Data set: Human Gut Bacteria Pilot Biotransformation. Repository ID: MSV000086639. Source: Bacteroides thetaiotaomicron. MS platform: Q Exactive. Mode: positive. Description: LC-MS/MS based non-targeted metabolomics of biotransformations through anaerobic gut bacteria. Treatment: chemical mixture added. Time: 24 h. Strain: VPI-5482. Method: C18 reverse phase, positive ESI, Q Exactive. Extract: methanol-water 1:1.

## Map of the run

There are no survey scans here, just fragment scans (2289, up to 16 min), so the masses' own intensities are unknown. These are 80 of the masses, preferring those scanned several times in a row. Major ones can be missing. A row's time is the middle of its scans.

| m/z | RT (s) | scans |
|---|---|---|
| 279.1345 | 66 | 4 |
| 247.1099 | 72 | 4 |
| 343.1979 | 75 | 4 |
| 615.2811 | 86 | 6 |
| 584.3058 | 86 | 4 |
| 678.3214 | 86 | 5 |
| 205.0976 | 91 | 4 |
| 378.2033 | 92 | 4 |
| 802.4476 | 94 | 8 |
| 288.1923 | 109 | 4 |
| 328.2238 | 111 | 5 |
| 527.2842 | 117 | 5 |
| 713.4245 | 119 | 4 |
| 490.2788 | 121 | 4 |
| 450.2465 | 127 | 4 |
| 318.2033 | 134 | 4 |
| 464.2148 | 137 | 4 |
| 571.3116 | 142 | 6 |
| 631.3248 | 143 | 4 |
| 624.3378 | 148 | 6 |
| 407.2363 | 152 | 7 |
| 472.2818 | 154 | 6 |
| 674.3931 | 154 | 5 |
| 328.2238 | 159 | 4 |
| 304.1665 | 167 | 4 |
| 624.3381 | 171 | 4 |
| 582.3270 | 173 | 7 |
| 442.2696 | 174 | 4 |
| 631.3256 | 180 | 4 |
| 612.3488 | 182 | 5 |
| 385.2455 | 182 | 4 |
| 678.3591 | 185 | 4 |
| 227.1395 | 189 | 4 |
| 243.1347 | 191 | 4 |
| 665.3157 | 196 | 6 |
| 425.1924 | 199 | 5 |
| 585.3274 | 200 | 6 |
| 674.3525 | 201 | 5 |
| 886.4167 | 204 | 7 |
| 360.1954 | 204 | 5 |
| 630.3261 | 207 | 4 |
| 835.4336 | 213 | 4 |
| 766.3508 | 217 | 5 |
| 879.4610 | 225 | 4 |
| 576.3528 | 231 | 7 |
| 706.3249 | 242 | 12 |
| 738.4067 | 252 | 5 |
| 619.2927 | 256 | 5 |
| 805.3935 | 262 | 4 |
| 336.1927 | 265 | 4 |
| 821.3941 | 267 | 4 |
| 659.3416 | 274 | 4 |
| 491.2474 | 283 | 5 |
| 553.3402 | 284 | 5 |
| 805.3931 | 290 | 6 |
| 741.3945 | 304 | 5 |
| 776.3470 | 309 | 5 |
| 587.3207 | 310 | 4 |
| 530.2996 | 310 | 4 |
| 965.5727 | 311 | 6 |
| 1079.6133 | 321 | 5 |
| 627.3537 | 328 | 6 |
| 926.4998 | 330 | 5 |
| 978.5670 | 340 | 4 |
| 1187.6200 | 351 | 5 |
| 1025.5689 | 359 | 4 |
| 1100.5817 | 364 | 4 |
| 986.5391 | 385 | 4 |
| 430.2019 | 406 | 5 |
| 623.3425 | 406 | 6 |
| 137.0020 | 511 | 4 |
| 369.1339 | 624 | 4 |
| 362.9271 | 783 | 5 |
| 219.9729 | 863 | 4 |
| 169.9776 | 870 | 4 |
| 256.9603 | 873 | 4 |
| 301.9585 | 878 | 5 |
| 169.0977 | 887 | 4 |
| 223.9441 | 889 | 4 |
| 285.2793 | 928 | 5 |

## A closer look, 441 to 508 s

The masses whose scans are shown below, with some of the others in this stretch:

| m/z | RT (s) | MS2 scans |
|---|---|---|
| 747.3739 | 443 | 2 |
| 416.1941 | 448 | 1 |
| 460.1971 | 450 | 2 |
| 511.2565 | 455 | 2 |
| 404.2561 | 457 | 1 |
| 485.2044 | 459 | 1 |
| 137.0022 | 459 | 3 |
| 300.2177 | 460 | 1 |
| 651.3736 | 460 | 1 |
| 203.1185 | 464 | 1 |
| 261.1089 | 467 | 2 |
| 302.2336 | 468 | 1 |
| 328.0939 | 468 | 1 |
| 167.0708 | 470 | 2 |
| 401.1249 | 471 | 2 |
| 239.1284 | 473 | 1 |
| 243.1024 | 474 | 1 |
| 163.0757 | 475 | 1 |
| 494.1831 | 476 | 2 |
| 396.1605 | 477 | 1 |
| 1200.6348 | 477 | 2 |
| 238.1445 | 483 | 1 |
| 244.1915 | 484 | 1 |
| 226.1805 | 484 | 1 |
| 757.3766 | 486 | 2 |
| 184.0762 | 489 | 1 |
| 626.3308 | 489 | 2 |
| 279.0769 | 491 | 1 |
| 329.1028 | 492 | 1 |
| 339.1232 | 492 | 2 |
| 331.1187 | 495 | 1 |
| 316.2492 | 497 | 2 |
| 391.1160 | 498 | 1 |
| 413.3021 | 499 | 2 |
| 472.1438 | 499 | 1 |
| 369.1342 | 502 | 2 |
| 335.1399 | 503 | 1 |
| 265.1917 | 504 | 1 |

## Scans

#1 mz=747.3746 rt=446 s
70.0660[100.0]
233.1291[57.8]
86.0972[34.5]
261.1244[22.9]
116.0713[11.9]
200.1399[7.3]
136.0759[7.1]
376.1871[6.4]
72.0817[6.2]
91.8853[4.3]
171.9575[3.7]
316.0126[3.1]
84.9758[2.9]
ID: Composition C39H51N6O9+; not identified further. Estimated probability 0.98. Class: Polypeptides.
Peaks: 70.0660 C4H8N+; 72.0817 C4H10N+; 86.0972 C5H12N+; 116.0713 C5H10NO2+; 136.0759 C8H10NO+; 200.1399 C9H18N3O2+; 233.1291 C13H17N2O2+; 261.1244 C14H17N2O3+; 376.1871 C19H26N3O5+

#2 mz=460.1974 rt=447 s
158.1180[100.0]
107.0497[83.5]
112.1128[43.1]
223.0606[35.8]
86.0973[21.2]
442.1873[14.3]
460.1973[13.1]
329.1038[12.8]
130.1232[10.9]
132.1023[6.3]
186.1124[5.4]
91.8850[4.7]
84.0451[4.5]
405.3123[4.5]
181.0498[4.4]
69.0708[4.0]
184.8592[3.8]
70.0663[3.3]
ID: Composition C24H30NO8+; not identified further. Estimated probability 0.94.
Peaks: 69.0708 C5H9+; 84.0451 C4H6NO+; 86.0973 C5H12N+; 107.0497 C7H7O+; 112.1128 C7H14N+; 130.1232 C7H16NO+; 132.1023 C6H14NO2+; 158.1180 C8H16NO2+; 181.0498 C9H9O4+; 186.1124 C9H16NO3+; 223.0606 C11H11O5+; 329.1038 C18H17O6+; 442.1873 C24H28NO7+ (loss of H2O); 460.1973 C24H30NO8+ (precursor)

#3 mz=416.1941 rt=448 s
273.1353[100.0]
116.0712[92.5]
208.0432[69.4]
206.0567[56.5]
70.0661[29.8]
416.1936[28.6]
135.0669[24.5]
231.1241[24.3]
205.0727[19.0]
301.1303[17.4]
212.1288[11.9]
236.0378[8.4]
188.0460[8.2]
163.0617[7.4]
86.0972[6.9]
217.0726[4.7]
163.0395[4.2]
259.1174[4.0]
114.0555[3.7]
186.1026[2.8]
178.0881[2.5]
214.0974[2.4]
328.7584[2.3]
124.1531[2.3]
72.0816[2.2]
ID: Ion C20H26N5O5+, likely [M+H]+ of C20H25N5O5; structure open. Estimated probability 0.93. Class: Carboxylic acids and derivatives.
Peaks: 70.0661 C4H8N+; 86.0972 C5H12N+; 116.0712 C5H10NO2+; 135.0669 C6H7N4+; 163.0395 C9H7O3+; 188.0460 C9H6N3O2+; 205.0727 C9H9N4O2+; 206.0567 C9H8N3O3+; 212.1288 C11H18NO3+; 217.0726 C10H9N4O2+; 273.1353 C14H17N4O2+; 301.1303 C15H17N4O3+; 416.1936 C20H26N5O5+ (precursor)

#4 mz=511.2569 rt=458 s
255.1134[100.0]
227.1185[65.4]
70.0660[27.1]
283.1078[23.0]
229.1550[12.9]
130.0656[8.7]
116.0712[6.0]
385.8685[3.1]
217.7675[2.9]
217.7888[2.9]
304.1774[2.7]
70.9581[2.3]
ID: Ion C27H35N4O6+, likely [M+H]+ of C27H34N4O6; structure open. Estimated probability 0.95.
Peaks: 70.0660 C4H8N+; 116.0712 C5H10NO2+; 130.0656 C9H8N+; 227.1185 C14H15N2O+; 229.1550 C11H21N2O3+; 255.1134 C15H15N2O2+; 283.1078 C16H15N2O3+

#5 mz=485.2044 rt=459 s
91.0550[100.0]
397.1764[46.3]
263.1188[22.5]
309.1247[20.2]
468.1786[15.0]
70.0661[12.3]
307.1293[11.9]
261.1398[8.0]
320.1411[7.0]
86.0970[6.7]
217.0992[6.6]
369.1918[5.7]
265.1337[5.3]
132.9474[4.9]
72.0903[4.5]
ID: Composition C24H29N4O7+; not identified further. Estimated probability 0.95.
Peaks: 70.0661 C4H8N+; 86.0970 C5H12N+; 91.0550 C7H7+; 261.1398 C18H17N2+; 263.1188 C17H15N2O+; 265.1337 C17H17N2O+; 307.1293 C15H19N2O5+; 309.1247 C18H17N2O3+; 320.1411 C19H18N3O2+; 397.1764 C22H25N2O5+ (loss of C2H4N2O2); 468.1786 C24H26N3O7+ (loss of NH3)

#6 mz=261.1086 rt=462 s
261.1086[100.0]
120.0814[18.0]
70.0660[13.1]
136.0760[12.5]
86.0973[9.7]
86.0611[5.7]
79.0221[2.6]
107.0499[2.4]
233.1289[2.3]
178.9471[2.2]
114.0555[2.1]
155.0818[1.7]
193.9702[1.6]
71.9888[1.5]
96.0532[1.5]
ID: Formula C10H16N2O6 ([M+H]+), rings plus double bonds: 4. No structure assigned.
Peaks: 70.0660 C4H8N+; 86.0611 C4H8NO+; 86.0973 C5H12N+; 107.0499 C7H7O+; 114.0555 C5H8NO2+; 120.0814 C8H10N+; 136.0760 C8H10NO+; 155.0818 C7H11N2O2+; 261.1086 C10H17N2O6+ (precursor)

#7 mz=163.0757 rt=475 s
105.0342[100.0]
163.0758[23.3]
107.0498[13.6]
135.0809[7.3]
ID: Composition C10H11O2+; not identified further. Possibly formed in the source. Estimated probability 1.00.
Peaks: 105.0342 C7H5O+ (loss of C3H6O); 107.0498 C7H7O+ (loss of C3H4O); 135.0809 C9H11O+ (loss of CO); 163.0758 C10H11O2+ (precursor)

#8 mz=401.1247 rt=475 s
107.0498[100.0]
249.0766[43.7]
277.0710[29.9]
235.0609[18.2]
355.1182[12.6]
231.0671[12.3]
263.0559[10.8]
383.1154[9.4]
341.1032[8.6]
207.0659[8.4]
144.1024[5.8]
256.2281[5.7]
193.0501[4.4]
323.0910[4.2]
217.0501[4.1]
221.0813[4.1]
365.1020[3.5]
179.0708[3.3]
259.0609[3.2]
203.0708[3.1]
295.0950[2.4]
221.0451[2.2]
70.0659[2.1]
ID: Ion C21H21O8+, likely [M+H]+ of C21H20O8; structure open. Estimated probability 0.85.
Peaks: 107.0498 C7H7O+; 193.0501 C10H9O4+; 207.0659 C11H11O4+; 217.0501 C12H9O4+; 221.0813 C12H13O4+; 235.0609 C12H11O5+; 249.0766 C13H13O5+; 263.0559 C13H11O6+; 277.0710 C14H13O6+; 341.1032 C19H17O6+ (loss of C2H4O2); 355.1182 C20H19O6+ (loss of CH2O2); 383.1154 C21H19O7+ (loss of H2O)

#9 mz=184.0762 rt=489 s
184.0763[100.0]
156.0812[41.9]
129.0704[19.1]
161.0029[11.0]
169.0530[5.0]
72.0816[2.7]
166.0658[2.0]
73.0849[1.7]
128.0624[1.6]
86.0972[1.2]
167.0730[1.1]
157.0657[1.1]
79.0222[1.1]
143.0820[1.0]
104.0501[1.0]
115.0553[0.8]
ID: Composition C12H10NO+; not identified further. Estimated probability 1.00.
Peaks: 129.0704 C10H9+ (loss of C2HNO); 156.0812 C11H10N+ (loss of CO); 166.0658 C12H8N+ (loss of H2O); 169.0530 C11H7NO+•; 184.0763 C12H10NO+ (precursor)

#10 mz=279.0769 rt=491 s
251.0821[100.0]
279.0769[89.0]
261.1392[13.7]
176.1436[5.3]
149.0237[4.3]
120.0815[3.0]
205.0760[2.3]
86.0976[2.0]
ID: Ion C16H11N2O3+, likely [M+H]+ of C16H10N2O3; structure open. Estimated probability 0.94.
Ranked candidates for C16H10N2O3 [M+H]+: 1-(furan-3-yl)-9H-pyrido[3,4-b]indole-3-carboxylic acid, O=C(O)c1cc2c([nH]c3ccccc32)c(-c2ccoc2)n1: 0.48; Dehydroxymethylflazine, O=C(O)c1cc2c([nH]c3ccccc32)c(-c2ccco2)n1: 0.08; 11-oxo-5,10-dihydroindolo[3,2-b]quinoline-9-carboxylic acid, O=C(O)c1cccc2c1[nH]c1c(=O)c3ccccc3[nH]c12: 0.04; (6-oxo-5H-indolo[1,2-c]quinazolin-12-yl) formate, O=COc1c2ccccc2n2c(=O)[nH]c3ccccc3c12: 0.03; none of these: 0.37
Peaks: 149.0237 C8H5O3+; 251.0821 C15H11N2O2+ (loss of CO); 279.0769 C16H11N2O3+ (precursor)

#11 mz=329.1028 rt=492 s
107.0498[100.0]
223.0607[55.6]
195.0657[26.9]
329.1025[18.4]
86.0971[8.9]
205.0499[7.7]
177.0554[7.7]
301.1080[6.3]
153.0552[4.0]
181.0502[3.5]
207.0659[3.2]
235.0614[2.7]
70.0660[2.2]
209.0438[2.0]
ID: Composition C18H17O6+; not identified further. Estimated probability 0.99.
Peaks: 107.0498 C7H7O+; 177.0554 C10H9O3+; 195.0657 C10H11O4+; 205.0499 C11H9O4+; 223.0607 C11H11O5+; 301.1080 C17H17O5+ (loss of CO); 329.1025 C18H17O6+ (precursor)

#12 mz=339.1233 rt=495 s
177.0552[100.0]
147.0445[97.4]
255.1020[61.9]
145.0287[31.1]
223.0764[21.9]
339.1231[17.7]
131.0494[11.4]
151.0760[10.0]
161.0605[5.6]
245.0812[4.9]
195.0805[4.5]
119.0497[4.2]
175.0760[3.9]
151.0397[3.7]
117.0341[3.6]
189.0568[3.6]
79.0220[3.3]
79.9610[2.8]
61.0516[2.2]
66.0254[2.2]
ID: [M+H]+, C20H18O5, COc1cc(C=CC(=O)CC(=O)C=Cc2ccc(O)cc2)ccc1O, Demethoxycurcumin [level 2].
Peaks: 117.0341 C8H5O+; 119.0497 C8H7O+ from *C=Cc1ccc(O)cc1; 131.0494 C9H7O+; 145.0287 C9H5O2+; 147.0445 C9H7O2+ coumaroyl acylium; 151.0397 C8H7O3+; 151.0760 C9H11O2+; 161.0605 C10H9O2+ from *CC(=O)C=Cc1ccc(O)cc1; 175.0760 C11H11O2+; 177.0552 C10H9O3+ feruloyl acylium; 195.0805 C14H11O+; 223.0764 C15H11O2+; 255.1020 C16H15O3+ (loss of C4H4O2); 339.1231 C20H19O5+ (precursor)

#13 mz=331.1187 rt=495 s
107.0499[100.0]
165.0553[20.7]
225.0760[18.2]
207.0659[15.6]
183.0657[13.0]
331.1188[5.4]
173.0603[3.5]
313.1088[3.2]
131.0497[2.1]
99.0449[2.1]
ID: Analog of 1-(2,6-dimethoxyphenyl)-3-(4-hydroxyphenyl)propan-1-one (COc1cccc(OC)c1C(=O)CCc1ccc(O)cc1); mass difference +43.9898, +CO2. So [M+H]+ of C18H18O6. Suggests a carboxyl group added. The scaffold is a hypothesis.
Peaks: 107.0499 C7H7O+; 131.0497 C9H7O+; 165.0553 C9H9O3+; 183.0657 C9H11O4+; 207.0659 C11H11O4+; 225.0760 C11H13O5+; 313.1088 C18H17O5+ (loss of H2O); 331.1188 C18H19O6+ (precursor)

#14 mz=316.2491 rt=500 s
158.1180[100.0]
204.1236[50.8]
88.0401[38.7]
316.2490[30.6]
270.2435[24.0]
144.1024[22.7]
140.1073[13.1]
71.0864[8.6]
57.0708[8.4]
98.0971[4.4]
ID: Composition C17H34NO4+; not identified further. Estimated probability 1.00. Class: Carboxylic acids and derivatives.
Peaks: 57.0708 C4H9+; 71.0864 C5H11+; 88.0401 C3H6NO2+; 98.0971 C6H12N+; 140.1073 C8H14NO+; 144.1024 C7H14NO2+; 158.1180 C8H16NO2+; 204.1236 C9H18NO4+; 270.2435 C16H32NO2+ (loss of CH2O2); 316.2490 C17H34NO4+ (precursor)

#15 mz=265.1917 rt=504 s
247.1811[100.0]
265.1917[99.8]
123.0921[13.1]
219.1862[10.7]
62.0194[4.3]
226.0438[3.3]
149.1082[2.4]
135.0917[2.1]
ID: Composition C15H25N2O2+; not identified further. Estimated probability 1.00.
Peaks: 123.0921 C7H11N2+; 219.1862 C14H23N2+ (loss of CH2O2); 247.1811 C15H23N2O+ (loss of H2O); 265.1917 C15H25N2O2+ (precursor)

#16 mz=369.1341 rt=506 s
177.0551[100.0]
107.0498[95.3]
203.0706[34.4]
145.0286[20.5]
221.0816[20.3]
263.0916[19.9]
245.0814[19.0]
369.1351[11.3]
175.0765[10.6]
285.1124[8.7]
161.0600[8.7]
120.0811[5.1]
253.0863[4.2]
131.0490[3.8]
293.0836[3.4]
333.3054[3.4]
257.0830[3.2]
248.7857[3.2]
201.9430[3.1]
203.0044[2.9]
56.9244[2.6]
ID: Composition C21H21O6+; not identified further. Estimated probability 0.99.
Peaks: 107.0498 C7H7O+; 145.0286 C9H5O2+; 161.0600 C10H9O2+; 175.0765 C11H11O2+; 177.0551 C10H9O3+; 203.0706 C12H11O3+; 221.0816 C12H13O4+; 245.0814 C14H13O4+; 253.0863 C16H13O3+; 263.0916 C14H15O5+; 285.1124 C17H17O4+ (loss of C4H4O2); 369.1351 C21H21O6+ (precursor)

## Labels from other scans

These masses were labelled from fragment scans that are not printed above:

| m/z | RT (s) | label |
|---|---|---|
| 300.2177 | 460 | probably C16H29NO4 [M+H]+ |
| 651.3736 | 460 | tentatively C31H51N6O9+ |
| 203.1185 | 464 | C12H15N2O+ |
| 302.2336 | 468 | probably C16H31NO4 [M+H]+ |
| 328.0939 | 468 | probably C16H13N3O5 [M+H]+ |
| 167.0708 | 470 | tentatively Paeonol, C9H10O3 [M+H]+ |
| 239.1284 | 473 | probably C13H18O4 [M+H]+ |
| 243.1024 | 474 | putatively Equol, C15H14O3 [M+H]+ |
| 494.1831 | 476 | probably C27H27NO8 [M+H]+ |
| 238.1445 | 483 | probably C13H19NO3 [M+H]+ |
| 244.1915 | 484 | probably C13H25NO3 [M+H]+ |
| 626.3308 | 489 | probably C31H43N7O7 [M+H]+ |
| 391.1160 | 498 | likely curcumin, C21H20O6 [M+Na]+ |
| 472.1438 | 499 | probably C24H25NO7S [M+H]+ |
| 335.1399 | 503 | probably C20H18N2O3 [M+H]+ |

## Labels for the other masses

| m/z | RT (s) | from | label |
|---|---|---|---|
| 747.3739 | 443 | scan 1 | C39H51N6O9+ |
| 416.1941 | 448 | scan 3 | probably C20H25N5O5 [M+H]+ |
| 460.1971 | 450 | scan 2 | C24H30NO8+ |
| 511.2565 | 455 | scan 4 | probably C27H34N4O6 [M+H]+ |
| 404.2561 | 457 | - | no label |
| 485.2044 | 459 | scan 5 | C24H29N4O7+ |
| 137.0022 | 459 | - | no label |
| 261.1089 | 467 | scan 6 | probably C10H16N2O6 [M+H]+ |
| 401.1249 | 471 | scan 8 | probably C21H20O8 [M+H]+ |
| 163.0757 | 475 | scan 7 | C10H11O2+ |
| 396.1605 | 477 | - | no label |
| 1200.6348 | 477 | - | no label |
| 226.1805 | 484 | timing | probably [M+H-H2O]+ of the molecule that gives 244.1915 (C13H25NO3) |
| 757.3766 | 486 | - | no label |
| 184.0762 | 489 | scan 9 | C12H10NO+ |
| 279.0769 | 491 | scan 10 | probably C16H10N2O3 [M+H]+ |
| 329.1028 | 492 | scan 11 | C18H17O6+ |
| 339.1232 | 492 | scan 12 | putatively Demethoxycurcumin, C20H18O5 [M+H]+ |
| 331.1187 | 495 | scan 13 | probably C18H18O6 [M+H]+ |
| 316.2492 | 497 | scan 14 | C17H34NO4+ |
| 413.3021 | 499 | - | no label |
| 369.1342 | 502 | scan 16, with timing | probably [M+H]+ of the molecule that gives 391.1160 (likely curcumin) |
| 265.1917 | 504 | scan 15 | C15H25N2O2+ |

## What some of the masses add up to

- At 484 s, 2 masses probably come from one molecule, C13H25NO3: 244.1915 [M+H]+ and 226.1805 [M+H-H2O]+.
- At 498 s, 2 masses probably come from one molecule, likely curcumin (C21H20O6): 391.1160 [M+Na]+ and 369.1342 [M+H]+.